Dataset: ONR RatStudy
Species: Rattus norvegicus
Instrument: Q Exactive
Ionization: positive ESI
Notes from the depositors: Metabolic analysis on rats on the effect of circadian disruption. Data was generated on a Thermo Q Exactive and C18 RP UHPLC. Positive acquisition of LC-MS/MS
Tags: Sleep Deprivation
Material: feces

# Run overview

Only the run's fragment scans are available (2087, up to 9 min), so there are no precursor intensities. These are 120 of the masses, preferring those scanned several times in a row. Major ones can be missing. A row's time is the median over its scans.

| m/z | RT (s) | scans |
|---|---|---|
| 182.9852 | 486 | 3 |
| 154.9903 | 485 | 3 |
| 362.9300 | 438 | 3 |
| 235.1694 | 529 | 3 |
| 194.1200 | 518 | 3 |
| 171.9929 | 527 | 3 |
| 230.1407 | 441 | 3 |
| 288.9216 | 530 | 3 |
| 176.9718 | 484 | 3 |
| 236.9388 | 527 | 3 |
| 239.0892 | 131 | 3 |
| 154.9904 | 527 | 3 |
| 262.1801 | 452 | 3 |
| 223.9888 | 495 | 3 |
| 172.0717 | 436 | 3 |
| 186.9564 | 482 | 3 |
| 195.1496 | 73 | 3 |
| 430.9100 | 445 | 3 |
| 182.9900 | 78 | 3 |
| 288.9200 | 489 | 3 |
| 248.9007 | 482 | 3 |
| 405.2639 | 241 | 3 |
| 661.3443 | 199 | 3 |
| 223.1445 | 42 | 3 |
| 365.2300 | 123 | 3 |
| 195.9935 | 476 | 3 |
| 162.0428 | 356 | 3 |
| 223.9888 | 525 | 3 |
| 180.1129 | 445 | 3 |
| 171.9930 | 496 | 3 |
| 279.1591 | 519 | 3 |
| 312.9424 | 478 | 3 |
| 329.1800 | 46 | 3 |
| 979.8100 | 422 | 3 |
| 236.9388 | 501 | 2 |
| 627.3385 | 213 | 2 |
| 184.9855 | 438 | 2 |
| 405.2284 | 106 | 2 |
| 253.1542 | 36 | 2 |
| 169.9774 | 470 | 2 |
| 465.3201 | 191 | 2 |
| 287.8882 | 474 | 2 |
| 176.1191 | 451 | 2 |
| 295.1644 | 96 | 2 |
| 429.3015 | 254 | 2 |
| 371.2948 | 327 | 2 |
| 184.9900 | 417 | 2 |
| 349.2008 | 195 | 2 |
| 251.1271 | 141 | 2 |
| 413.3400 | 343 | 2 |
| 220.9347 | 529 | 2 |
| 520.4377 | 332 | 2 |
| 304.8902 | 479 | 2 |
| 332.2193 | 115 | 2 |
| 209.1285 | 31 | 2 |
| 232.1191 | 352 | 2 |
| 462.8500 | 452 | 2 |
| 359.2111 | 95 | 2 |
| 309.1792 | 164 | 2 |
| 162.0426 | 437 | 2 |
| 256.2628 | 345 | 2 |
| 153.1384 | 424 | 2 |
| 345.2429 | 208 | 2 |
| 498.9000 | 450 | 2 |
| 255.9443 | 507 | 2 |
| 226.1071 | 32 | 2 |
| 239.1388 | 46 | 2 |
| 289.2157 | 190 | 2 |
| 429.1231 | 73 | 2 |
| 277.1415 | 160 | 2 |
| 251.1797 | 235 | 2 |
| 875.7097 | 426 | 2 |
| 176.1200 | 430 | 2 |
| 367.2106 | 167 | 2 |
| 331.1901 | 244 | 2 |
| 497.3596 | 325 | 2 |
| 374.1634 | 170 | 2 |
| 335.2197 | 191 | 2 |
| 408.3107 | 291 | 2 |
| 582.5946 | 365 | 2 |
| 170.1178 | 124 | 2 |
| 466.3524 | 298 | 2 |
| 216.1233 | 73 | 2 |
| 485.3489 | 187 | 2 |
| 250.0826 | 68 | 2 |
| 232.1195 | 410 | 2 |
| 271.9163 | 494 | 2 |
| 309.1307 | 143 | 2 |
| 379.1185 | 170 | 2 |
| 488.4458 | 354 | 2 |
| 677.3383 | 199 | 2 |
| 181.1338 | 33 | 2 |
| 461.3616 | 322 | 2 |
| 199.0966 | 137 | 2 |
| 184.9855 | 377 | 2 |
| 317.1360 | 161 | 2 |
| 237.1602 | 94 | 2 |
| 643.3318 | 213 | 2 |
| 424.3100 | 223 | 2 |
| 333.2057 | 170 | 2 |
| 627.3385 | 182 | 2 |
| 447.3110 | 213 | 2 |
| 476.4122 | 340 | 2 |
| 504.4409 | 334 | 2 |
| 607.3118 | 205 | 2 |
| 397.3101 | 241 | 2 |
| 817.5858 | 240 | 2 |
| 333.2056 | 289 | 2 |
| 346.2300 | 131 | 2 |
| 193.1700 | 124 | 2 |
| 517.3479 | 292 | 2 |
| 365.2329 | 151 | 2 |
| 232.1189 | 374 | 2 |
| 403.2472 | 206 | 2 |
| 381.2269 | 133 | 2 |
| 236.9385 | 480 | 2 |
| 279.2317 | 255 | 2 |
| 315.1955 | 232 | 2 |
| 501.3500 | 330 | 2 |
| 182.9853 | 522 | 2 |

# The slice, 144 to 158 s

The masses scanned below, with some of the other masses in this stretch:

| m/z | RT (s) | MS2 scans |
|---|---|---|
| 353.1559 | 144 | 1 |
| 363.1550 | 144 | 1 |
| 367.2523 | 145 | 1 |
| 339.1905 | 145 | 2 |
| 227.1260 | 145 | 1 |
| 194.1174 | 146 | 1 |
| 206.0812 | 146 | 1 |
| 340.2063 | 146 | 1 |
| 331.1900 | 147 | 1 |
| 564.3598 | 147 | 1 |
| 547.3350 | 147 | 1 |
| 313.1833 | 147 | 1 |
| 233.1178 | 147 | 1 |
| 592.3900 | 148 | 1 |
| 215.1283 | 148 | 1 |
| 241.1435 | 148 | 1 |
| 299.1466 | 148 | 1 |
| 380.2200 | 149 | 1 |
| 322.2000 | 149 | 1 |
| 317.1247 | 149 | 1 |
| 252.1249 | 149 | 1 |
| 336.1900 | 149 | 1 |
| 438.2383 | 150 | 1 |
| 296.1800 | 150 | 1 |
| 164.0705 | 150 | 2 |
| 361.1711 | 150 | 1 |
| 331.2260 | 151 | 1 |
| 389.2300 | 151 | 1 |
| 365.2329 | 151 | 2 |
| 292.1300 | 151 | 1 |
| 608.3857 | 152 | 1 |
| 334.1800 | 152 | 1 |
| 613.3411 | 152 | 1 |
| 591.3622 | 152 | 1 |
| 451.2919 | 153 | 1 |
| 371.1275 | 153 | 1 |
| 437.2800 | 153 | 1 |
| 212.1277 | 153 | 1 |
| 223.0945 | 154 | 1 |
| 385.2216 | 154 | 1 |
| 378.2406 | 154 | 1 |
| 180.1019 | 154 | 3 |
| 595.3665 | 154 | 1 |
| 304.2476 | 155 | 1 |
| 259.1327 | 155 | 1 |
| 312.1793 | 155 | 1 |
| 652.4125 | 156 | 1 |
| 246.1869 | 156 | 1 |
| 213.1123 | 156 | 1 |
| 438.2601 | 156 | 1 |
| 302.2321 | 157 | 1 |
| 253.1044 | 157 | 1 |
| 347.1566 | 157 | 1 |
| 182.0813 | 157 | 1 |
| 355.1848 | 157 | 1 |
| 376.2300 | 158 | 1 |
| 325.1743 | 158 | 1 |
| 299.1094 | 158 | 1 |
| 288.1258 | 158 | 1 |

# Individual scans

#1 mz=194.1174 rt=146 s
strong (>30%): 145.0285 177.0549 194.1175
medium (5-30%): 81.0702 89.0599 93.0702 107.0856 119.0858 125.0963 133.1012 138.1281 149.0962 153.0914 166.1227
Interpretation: The ion is C11H16NO2+. This scan alone may not settle the call.
Assigned peaks: m/z 81.0702 C6H9+ loss of C5H7NO2; m/z 93.0702 C7H9+ loss of C4H7NO2; m/z 107.0856 C8H11+ loss of C3H5NO2; m/z 119.0858 C9H11+ loss of C2H5NO2; m/z 125.0963 C8H13O+ loss of C3H3NO; m/z 133.1012 C10H13+ loss of CH3NO2; m/z 138.1281 C9H16N+ loss of C2O2; m/z 149.0962 C10H13O+ loss of CH3NO; m/z 153.0914 C9H13O2+ loss of C2H3N; m/z 166.1227 C10H16NO+ loss of CO; m/z 194.1175 precursor

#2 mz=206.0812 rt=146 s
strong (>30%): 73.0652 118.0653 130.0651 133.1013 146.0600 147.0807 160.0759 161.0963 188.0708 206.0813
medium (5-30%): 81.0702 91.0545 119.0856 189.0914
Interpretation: [M+H]+ of C11H11NO3, probably Indolelactic acid, O=C(O)C(O)Cc1c[nH]c2ccccc12.
Assigned peaks: m/z 81.0702 C6H9+ loss of C5H3NO3; m/z 91.0545 C7H7+ loss of C4H5NO3; m/z 118.0653 C8H8N+ loss of C3H4O3; m/z 119.0856 C9H11+ loss of C2HNO3; m/z 130.0651 C9H8N+ indolylmethyl (quinolinium); m/z 146.0600 C9H8NO+ loss of C2H4O2; m/z 147.0807 C10H11O+ loss of CHNO2; m/z 160.0759 C10H10NO+ loss of CH2O2; m/z 188.0708 C11H10NO2+ loss of H2O; m/z 206.0813 precursor
Possible structures for C11H11NO3 [M+H]+ (probability): 82% Indolelactic acid, O=C(O)C(O)Cc1c[nH]c2ccccc12; 18% other

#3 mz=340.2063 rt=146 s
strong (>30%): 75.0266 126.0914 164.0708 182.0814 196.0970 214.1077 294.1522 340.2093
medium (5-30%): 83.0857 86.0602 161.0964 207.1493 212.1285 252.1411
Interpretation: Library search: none. Formula: undetermined. Small ions: 86.0602 C4H8NO+, 83.0857 C6H11+.

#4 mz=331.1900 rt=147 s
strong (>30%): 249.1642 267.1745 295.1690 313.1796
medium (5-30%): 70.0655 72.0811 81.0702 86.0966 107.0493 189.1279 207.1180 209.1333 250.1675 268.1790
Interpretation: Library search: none. Formula: undetermined. Mass differences fit H2O to 313.1796, 2 H2O to 295.1690, CH2O2 + H2O to 267.1745. Small ions: 86.0966 C5H12N+, 81.0702 C6H9+, 72.0811 C4H10N+, 70.0655 C4H8N+. Commonly read as 86.0966 (leucine or isoleucine immonium), 70.0655 (proline immonium), though other structures fit.

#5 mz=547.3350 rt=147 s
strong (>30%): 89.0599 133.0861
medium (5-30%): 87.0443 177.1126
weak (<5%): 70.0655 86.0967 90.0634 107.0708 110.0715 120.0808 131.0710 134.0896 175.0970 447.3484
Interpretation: [M+H]+ of C24H50O13, probably dodecaethylene glycol, OCCOCCOCCOCCOCCOCCOCCOCCOCCOCCOCCOCCO.
Assigned peaks: m/z 87.0443 C4H7O2+; m/z 89.0599 C4H9O2+; m/z 133.0861 C6H13O3+; m/z 177.1126 C8H17O4+
Possible structures for C24H50O13 [M+H]+ (probability): 83% dodecaethylene glycol, OCCOCCOCCOCCOCCOCCOCCOCCOCCOCCOCCOCCO; 17% other

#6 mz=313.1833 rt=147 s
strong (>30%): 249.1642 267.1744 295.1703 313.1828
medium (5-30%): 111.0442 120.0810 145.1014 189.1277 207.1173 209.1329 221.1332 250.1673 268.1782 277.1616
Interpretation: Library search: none. Formula: undetermined. Mass differences fit 2 H2O to 277.1616.

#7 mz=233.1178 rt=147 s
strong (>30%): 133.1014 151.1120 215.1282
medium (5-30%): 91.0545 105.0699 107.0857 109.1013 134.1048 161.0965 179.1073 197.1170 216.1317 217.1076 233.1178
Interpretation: The ion is C14H17O3+.
Assigned peaks: m/z 91.0545 C7H7+ loss of C7H10O3; m/z 105.0699 C8H9+ loss of C6H8O3; m/z 107.0857 C8H11+ loss of C6H6O3; m/z 109.1013 C8H13+ loss of C6H4O3; m/z 133.1014 C10H13+ loss of C4H4O3; m/z 151.1120 C10H15O+ loss of C4H2O2; m/z 161.0965 C11H13O+ loss of C3H4O2; m/z 179.1073 C11H15O2+ loss of C3H2O; m/z 233.1178 precursor

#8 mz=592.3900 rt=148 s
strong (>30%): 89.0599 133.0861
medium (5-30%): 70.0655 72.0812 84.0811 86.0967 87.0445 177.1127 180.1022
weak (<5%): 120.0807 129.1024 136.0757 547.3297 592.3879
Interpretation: Best ion formula, uncertain: C26H58NO13+.
Assigned peaks: m/z 87.0445 C4H7O2+; m/z 89.0599 C4H9O2+; m/z 133.0861 C6H13O3+; m/z 177.1127 C8H17O4+; m/z 180.1022 C10H14NO2+; m/z 592.3879 precursor

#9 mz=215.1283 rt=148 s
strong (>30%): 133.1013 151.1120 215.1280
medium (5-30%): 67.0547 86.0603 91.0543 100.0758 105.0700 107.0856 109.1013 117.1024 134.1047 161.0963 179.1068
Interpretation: A weak lead: FA 11:2;O2, C11H18O4, [M+H]+.
Assigned peaks: m/z 67.0547 C5H7+ loss of C6H12O4; m/z 91.0543 C7H7+; m/z 105.0700 C8H9+; m/z 107.0856 C8H11+ loss of C3H8O4; m/z 109.1013 C8H13+ loss of C3H6O4; m/z 133.1013 C10H13+; m/z 151.1120 C10H15O+ loss of CH2O2 + H2O; m/z 161.0963 C11H13O+ loss of 3 H2O; m/z 179.1068 C11H15O2+ loss of 2 H2O; m/z 215.1280 precursor

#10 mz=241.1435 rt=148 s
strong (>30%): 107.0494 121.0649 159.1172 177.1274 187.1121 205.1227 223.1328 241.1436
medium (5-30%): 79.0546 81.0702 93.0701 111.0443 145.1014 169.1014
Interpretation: C13H21O4+; most likely C13H20O4 as [M+H]+. No structure assigned.
Assigned peaks: m/z 79.0546 C6H7+ loss of C7H14O4; m/z 81.0702 C6H9+ loss of C7H12O4; m/z 93.0701 C7H9+ loss of C6H12O4; m/z 107.0494 C7H7O+ loss of C6H14O3; m/z 111.0443 C6H7O2+ loss of C7H14O2; m/z 121.0649 C8H9O+ loss of C5H12O3; m/z 145.1014 C11H13+; m/z 159.1172 C12H15+; m/z 169.1014 C13H13+; m/z 177.1274 C12H17O+ loss of CH2O2 + H2O; m/z 187.1121 C13H15O+ loss of 3 H2O; m/z 205.1227 C13H17O2+ loss of 2 H2O; m/z 223.1328 C13H19O3+ loss of H2O; m/z 241.1436 precursor

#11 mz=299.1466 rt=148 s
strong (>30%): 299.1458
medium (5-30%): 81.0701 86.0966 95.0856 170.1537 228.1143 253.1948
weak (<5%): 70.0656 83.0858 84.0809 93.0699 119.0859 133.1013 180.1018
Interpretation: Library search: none. Formula: undetermined. Small ions: 133.1013 C10H13+, 119.0859 C9H11+, 95.0856 C7H11+, 93.0699 C7H9+, 86.0966 C5H12N+, 84.0809 C5H10N+, 83.0858 C6H11+, 81.0701 C6H9+, 70.0656 C4H8N+. Commonly read as 86.0966 (leucine or isoleucine immonium), 84.0809 (lysine or pipecolate immonium), 70.0656 (proline immonium), though other structures fit.

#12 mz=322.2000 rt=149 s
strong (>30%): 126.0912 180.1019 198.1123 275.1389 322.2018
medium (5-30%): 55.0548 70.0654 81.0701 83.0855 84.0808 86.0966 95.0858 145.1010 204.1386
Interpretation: Best ion formula, uncertain: C18H28NO4+.
Assigned peaks: m/z 55.0548 C4H7+; m/z 70.0654 C4H8N+; m/z 81.0701 C6H9+; m/z 83.0855 C6H11+; m/z 84.0808 C5H10N+; m/z 86.0966 C5H12N+; m/z 95.0858 C7H11+; m/z 126.0912 C7H12NO+ loss of C11H16O3; m/z 145.1010 C11H13+ loss of C7H15NO4; m/z 180.1019 C10H14NO2+ loss of C8H14O2; m/z 198.1123 C10H16NO3+ loss of C8H12O; m/z 204.1386 C13H18NO+ loss of C5H10O3; m/z 322.2018 precursor

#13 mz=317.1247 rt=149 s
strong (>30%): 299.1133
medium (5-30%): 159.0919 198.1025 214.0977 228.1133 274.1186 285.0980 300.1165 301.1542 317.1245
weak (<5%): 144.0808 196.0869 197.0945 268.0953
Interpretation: C15H17N4O4+; most likely C15H16N4O4 as [M+H]+. No structure assigned. Likely class: Pteridines and derivatives.
Assigned peaks: m/z 159.0919 C10H11N2+ loss of C5H6N2O4; m/z 198.1025 C12H12N3+ loss of C3H5NO4; m/z 214.0977 C12H12N3O+ loss of C3H5NO3; m/z 228.1133 C13H14N3O+ loss of C2H3NO3; m/z 274.1186 C14H16N3O3+ loss of HNCO; m/z 285.0980 C14H13N4O3+ loss of CH4O; m/z 299.1133 C15H15N4O3+ loss of H2O; m/z 317.1245 precursor

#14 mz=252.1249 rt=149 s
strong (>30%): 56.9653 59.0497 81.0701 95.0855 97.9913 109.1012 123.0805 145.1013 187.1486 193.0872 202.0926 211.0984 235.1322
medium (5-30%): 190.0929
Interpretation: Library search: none. Formula: undetermined. Small ions: 145.1013 C11H13+, 109.1012 C8H13+, 95.0855 C7H11+, 81.0701 C6H9+, 59.0497 C3H7O+.

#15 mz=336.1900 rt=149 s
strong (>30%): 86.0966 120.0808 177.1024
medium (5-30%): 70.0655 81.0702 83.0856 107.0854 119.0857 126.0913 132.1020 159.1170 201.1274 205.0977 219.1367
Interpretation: C17H26N3O4+; most likely C17H25N3O4 as [M+H]+. No structure assigned. This scan alone may not settle the call.
Assigned peaks: m/z 70.0655 C4H8N+; m/z 81.0702 C6H9+; m/z 83.0856 C6H11+; m/z 86.0966 C5H12N+; m/z 107.0854 C8H11+; m/z 119.0857 C9H11+; m/z 120.0808 C8H10N+; m/z 126.0913 C7H12NO+; m/z 132.1020 C6H14NO2+; m/z 159.1170 C12H15+ loss of C5H11N3O4; m/z 177.1024 C10H13N2O+ loss of C7H13NO3; m/z 201.1274 C14H17O+ loss of C3H9N3O3; m/z 205.0977 C11H13N2O2+ loss of C6H13NO2
Possible structures for C17H25N3O4 [M+H]+ (probability): 21% Gly-Leu-Phe, CC(C)CC(NC(=O)CN)C(=O)NC(Cc1ccccc1)C(=O)O; 79% other

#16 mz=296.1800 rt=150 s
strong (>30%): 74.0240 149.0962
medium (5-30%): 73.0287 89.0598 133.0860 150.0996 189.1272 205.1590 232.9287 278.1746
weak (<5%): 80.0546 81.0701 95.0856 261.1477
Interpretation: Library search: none. Formula: undetermined. Small ions: 89.0598 C4H9O2+, 74.0240 C2H4NO2+, 73.0287 C3H5O2+. Commonly read as 89.0598 (polyethylene glycol unit), though other structures fit.

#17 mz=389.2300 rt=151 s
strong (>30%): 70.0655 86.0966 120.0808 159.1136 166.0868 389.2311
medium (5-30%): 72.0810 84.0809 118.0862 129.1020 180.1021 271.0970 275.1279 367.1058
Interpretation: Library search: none. Formula: undetermined. Small ions: 120.0808 C8H10N+, 118.0862 C5H12NO2+, 86.0966 C5H12N+, 84.0809 C5H10N+, 72.0810 C4H10N+, 70.0655 C4H8N+. Commonly read as 120.0808 (phenylalanine immonium), 86.0966 (leucine or isoleucine immonium), 84.0809 (lysine or pipecolate immonium), though other structures fit.

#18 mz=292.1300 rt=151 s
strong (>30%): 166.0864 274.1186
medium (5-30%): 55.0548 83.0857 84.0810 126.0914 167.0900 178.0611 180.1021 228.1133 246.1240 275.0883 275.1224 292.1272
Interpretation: C14H18N3O4+; most likely C14H17N3O4 as [M+H]+. No structure assigned.
Assigned peaks: m/z 55.0548 C4H7+; m/z 83.0857 C6H11+; m/z 84.0810 C5H10N+; m/z 126.0914 C7H12NO+ loss of C7H6N2O3; m/z 166.0864 C9H12NO2+ loss of C5H6N2O2; m/z 178.0611 C8H8N3O2+ loss of C6H10O2; m/z 180.1021 C10H14NO2+ loss of C4H4N2O2; m/z 228.1133 C13H14N3O+ loss of CH2O2 + H2O; m/z 246.1240 C13H16N3O2+ loss of CH2O2; m/z 274.1186 C14H16N3O3+ loss of H2O; m/z 292.1272 precursor

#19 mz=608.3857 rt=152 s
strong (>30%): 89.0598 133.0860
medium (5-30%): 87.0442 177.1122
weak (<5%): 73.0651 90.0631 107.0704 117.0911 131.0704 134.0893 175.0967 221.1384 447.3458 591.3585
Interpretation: Level 3: C26H54O14 | [M+NH4]+ | HO-PEG13-OH or isomer | OCCOCCOCCOCCOCCOCCOCCOCCOCCOCCOCCOCCOCCO.
Assigned peaks: m/z 73.0651 C4H9O+; m/z 87.0442 C4H7O2+; m/z 89.0598 C4H9O2+; m/z 117.0911 C6H13O2+; m/z 133.0860 C6H13O3+; m/z 177.1122 C8H17O4+; m/z 221.1384 C10H21O5+

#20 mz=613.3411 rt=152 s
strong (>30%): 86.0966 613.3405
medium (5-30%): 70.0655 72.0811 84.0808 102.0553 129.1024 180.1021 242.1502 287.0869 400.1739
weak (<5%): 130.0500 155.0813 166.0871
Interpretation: Elutes with scan 19, and the two masses fit one molecule, C26H54O14, as [M+NH4]+ there and [M+Na]+ here. Without that clue: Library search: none. Formula: undetermined. Small ions: 130.0500 C5H8NO3+, 102.0553 C4H8NO2+, 86.0966 C5H12N+, 84.0808 C5H10N+, 72.0811 C4H10N+, 70.0655 C4H8N+. Commonly read as 86.0966 (leucine or isoleucine immonium), 84.0808 (lysine or pipecolate immonium), 70.0655 (proline immonium), though other structures fit.

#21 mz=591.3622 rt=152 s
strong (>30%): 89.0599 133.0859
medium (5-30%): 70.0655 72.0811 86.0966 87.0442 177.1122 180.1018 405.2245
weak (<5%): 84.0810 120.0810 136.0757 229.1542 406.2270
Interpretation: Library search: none. Formula: undetermined. Small ions: 89.0599 C4H9O2+, 87.0442 C4H7O2+, 86.0966 C5H12N+, 72.0811 C4H10N+, 70.0655 C4H8N+. Commonly read as 89.0599 (polyethylene glycol unit), 86.0966 (leucine or isoleucine immonium), 70.0655 (proline immonium), though other structures fit.

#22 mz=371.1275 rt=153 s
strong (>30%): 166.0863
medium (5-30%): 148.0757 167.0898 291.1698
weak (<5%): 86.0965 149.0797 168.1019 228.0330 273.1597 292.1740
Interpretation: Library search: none. Tentative formulas, best first: C16H23N2O6S+ 0.33. Mass differences fit SO3 to 291.1698.

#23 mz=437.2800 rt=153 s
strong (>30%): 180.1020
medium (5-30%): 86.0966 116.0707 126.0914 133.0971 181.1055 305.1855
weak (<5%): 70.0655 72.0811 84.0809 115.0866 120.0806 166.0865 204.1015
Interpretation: C27H37N2O3+; most likely C27H36N2O3 as [M+H]+. No structure assigned.
Assigned peaks: m/z 70.0655 C4H8N+; m/z 86.0966 C5H12N+; m/z 115.0866 C5H11N2O+; m/z 116.0707 C5H10NO2+; m/z 126.0914 C7H12NO+; m/z 133.0971 C5H13N2O2+; m/z 180.1020 C10H14NO2+; m/z 305.1855 C17H25N2O3+ loss of C10H12

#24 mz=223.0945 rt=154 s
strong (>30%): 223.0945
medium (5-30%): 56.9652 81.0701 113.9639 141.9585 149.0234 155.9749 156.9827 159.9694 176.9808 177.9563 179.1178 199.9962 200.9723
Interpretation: Best ion formula, uncertain: C10H16NaO4+. This scan alone may not settle the call.

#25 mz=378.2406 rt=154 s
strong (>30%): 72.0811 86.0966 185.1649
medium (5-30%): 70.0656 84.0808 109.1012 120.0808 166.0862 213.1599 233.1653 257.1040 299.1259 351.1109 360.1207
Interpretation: C20H32N3O4+; most likely C20H31N3O4 as [M+H]+. No structure assigned.
Assigned peaks: m/z 70.0656 C4H8N+; m/z 72.0811 C4H10N+; m/z 84.0808 C5H10N+; m/z 86.0966 C5H12N+; m/z 109.1012 C8H13+; m/z 120.0808 C8H10N+; m/z 166.0862 C9H12NO2+; m/z 185.1649 C10H21N2O+ loss of C10H11NO3; m/z 213.1599 C11H21N2O2+ loss of C9H11NO2; m/z 233.1653 C14H21N2O+ loss of C6H11NO3
Possible structures for C20H31N3O4 [M+H]+ (probability): 19% Val-Leu-Phe, CC(C)CC(NC(=O)C(N)C(C)C)C(=O)NC(Cc1ccccc1)C(=O)O; 8% Val-Ile-Phe, CCC(C)C(NC(=O)C(N)C(C)C)C(=O)NC(Cc1ccccc1)C(=O)O; 73% other

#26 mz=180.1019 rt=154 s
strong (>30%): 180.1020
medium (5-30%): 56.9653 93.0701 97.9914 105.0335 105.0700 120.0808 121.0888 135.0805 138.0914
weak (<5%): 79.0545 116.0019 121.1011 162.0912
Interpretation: C10H14NO2+; most likely C10H13NO2 as [M+H]+. No structure assigned.
Assigned peaks: m/z 79.0545 C6H7+ loss of C4H7NO2; m/z 93.0701 C7H9+ loss of C3H5NO2; m/z 105.0335 C7H5O+ loss of C3H9NO; m/z 105.0700 C8H9+ loss of C2H5NO2; m/z 120.0808 C8H10N+ loss of C2H4O2; m/z 121.0888 C8H11N+•; m/z 121.1011 C9H13+ loss of CHNO2; m/z 135.0805 C9H11O+ loss of CH3NO; m/z 138.0914 C8H12NO+ loss of C2H2O; m/z 162.0912 C10H12NO+ loss of H2O; m/z 180.1020 precursor

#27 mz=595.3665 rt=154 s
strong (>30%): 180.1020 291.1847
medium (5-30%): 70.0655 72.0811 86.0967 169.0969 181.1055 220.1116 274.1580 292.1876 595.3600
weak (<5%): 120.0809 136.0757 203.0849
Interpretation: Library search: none. Formula: undetermined. Small ions: 86.0967 C5H12N+, 72.0811 C4H10N+, 70.0655 C4H8N+.

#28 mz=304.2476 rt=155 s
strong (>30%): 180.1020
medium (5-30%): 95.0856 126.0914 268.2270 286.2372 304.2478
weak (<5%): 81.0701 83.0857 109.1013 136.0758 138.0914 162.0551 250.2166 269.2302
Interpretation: Best ion formula, uncertain: C16H34NO4+. Some main peaks are unassigned, so the spectrum may be mixed.

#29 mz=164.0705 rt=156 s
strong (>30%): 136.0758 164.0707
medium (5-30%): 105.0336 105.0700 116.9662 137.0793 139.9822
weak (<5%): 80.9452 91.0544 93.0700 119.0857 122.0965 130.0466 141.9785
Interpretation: The ion is C9H10NO2+. This scan alone may not settle the call.
Assigned peaks: m/z 105.0336 C7H5O+ loss of C2H5NO; m/z 105.0700 C8H9+ loss of CHNO2; m/z 136.0758 C8H10NO+ loss of CO; m/z 164.0707 precursor
Possible structures for C9H11NO3 [M+H-H2O]+ (probability): 13% Tyrosine, NC(Cc1ccc(O)cc1)C(=O)O; 87% other

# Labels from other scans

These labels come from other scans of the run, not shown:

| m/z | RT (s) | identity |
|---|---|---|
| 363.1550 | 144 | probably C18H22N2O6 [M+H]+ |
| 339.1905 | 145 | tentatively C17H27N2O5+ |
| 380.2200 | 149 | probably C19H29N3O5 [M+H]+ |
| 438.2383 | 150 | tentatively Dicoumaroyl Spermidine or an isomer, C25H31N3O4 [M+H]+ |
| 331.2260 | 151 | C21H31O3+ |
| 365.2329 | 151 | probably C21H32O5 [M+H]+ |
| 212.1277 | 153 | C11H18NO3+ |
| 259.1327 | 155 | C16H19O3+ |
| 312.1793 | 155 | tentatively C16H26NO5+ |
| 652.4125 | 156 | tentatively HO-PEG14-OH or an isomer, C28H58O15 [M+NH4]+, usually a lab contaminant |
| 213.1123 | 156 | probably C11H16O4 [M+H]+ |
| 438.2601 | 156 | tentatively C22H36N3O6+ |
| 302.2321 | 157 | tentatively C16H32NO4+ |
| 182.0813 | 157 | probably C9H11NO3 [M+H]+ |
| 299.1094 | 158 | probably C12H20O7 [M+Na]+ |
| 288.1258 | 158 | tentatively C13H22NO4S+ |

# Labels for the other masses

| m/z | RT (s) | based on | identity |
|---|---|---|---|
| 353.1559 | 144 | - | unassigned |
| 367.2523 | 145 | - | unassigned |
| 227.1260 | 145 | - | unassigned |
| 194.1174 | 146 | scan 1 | probably C11H16NO2+ |
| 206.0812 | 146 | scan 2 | likely Indolelactic acid, C11H11NO3 [M+H]+ |
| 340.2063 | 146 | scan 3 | unassigned |
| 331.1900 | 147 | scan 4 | unassigned |
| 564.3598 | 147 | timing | probably [M+NH4]+ of the molecule that gives 547.3350 (likely dodecaethylene glycol), usually a lab contaminant |
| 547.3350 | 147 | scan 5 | likely dodecaethylene glycol, C24H50O13 [M+H]+, usually a lab contaminant |
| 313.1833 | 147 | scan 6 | unassigned |
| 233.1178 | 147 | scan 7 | C14H17O3+ |
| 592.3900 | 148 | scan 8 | tentatively C26H58NO13+, in a PEG-type series, so probably a contaminant |
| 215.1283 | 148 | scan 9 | tentatively FA 11:2;O2, C11H18O4 [M+H]+ |
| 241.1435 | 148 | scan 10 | probably C13H20O4 [M+H]+ |
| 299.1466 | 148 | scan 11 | unassigned |
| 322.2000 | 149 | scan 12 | tentatively C18H28NO4+ |
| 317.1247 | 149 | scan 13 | probably C15H16N4O4 [M+H]+ |
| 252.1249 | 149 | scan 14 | unassigned |
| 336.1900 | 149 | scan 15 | probably C17H25N3O4 [M+H]+ |
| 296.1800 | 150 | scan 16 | unassigned |
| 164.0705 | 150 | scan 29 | probably C9H10NO2+ |
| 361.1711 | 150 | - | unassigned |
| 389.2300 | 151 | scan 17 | unassigned |
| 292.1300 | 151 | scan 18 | probably C14H17N3O4 [M+H]+ |
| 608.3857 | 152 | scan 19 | tentatively HO-PEG13-OH or an isomer, C26H54O14 [M+NH4]+, usually a lab contaminant |
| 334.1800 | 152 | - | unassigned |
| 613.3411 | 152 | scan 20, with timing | probably [M+Na]+ of the molecule that gives 608.3857 (tentatively HO-PEG13-OH or an isomer), usually a lab contaminant |
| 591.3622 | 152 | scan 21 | unassigned |
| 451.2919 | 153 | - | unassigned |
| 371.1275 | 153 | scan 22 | unassigned |
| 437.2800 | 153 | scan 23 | probably C27H36N2O3 [M+H]+ |
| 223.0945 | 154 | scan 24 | tentatively C10H16NaO4+ |
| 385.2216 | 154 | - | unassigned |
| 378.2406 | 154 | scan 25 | probably C20H31N3O4 [M+H]+ |
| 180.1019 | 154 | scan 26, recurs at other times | probably C10H13NO2 [M+H]+ (perhaps background, or a peak's tail) |
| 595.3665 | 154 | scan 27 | unassigned |
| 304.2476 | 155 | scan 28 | tentatively C16H34NO4+ (the spectrum may be mixed) |
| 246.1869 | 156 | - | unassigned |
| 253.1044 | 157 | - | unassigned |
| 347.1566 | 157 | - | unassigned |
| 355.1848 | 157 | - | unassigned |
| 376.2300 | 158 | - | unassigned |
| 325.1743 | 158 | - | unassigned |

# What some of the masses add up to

- At 147 s, 2 masses probably come from one molecule, likely dodecaethylene glycol (C24H50O13), usually a lab contaminant: 547.3350 [M+H]+ and 564.3598 [M+NH4]+.
- At 152 s, 2 masses probably come from one molecule, tentatively HO-PEG13-OH or an isomer (C26H54O14), usually a lab contaminant: 608.3857 [M+NH4]+ and 613.3411 [M+Na]+.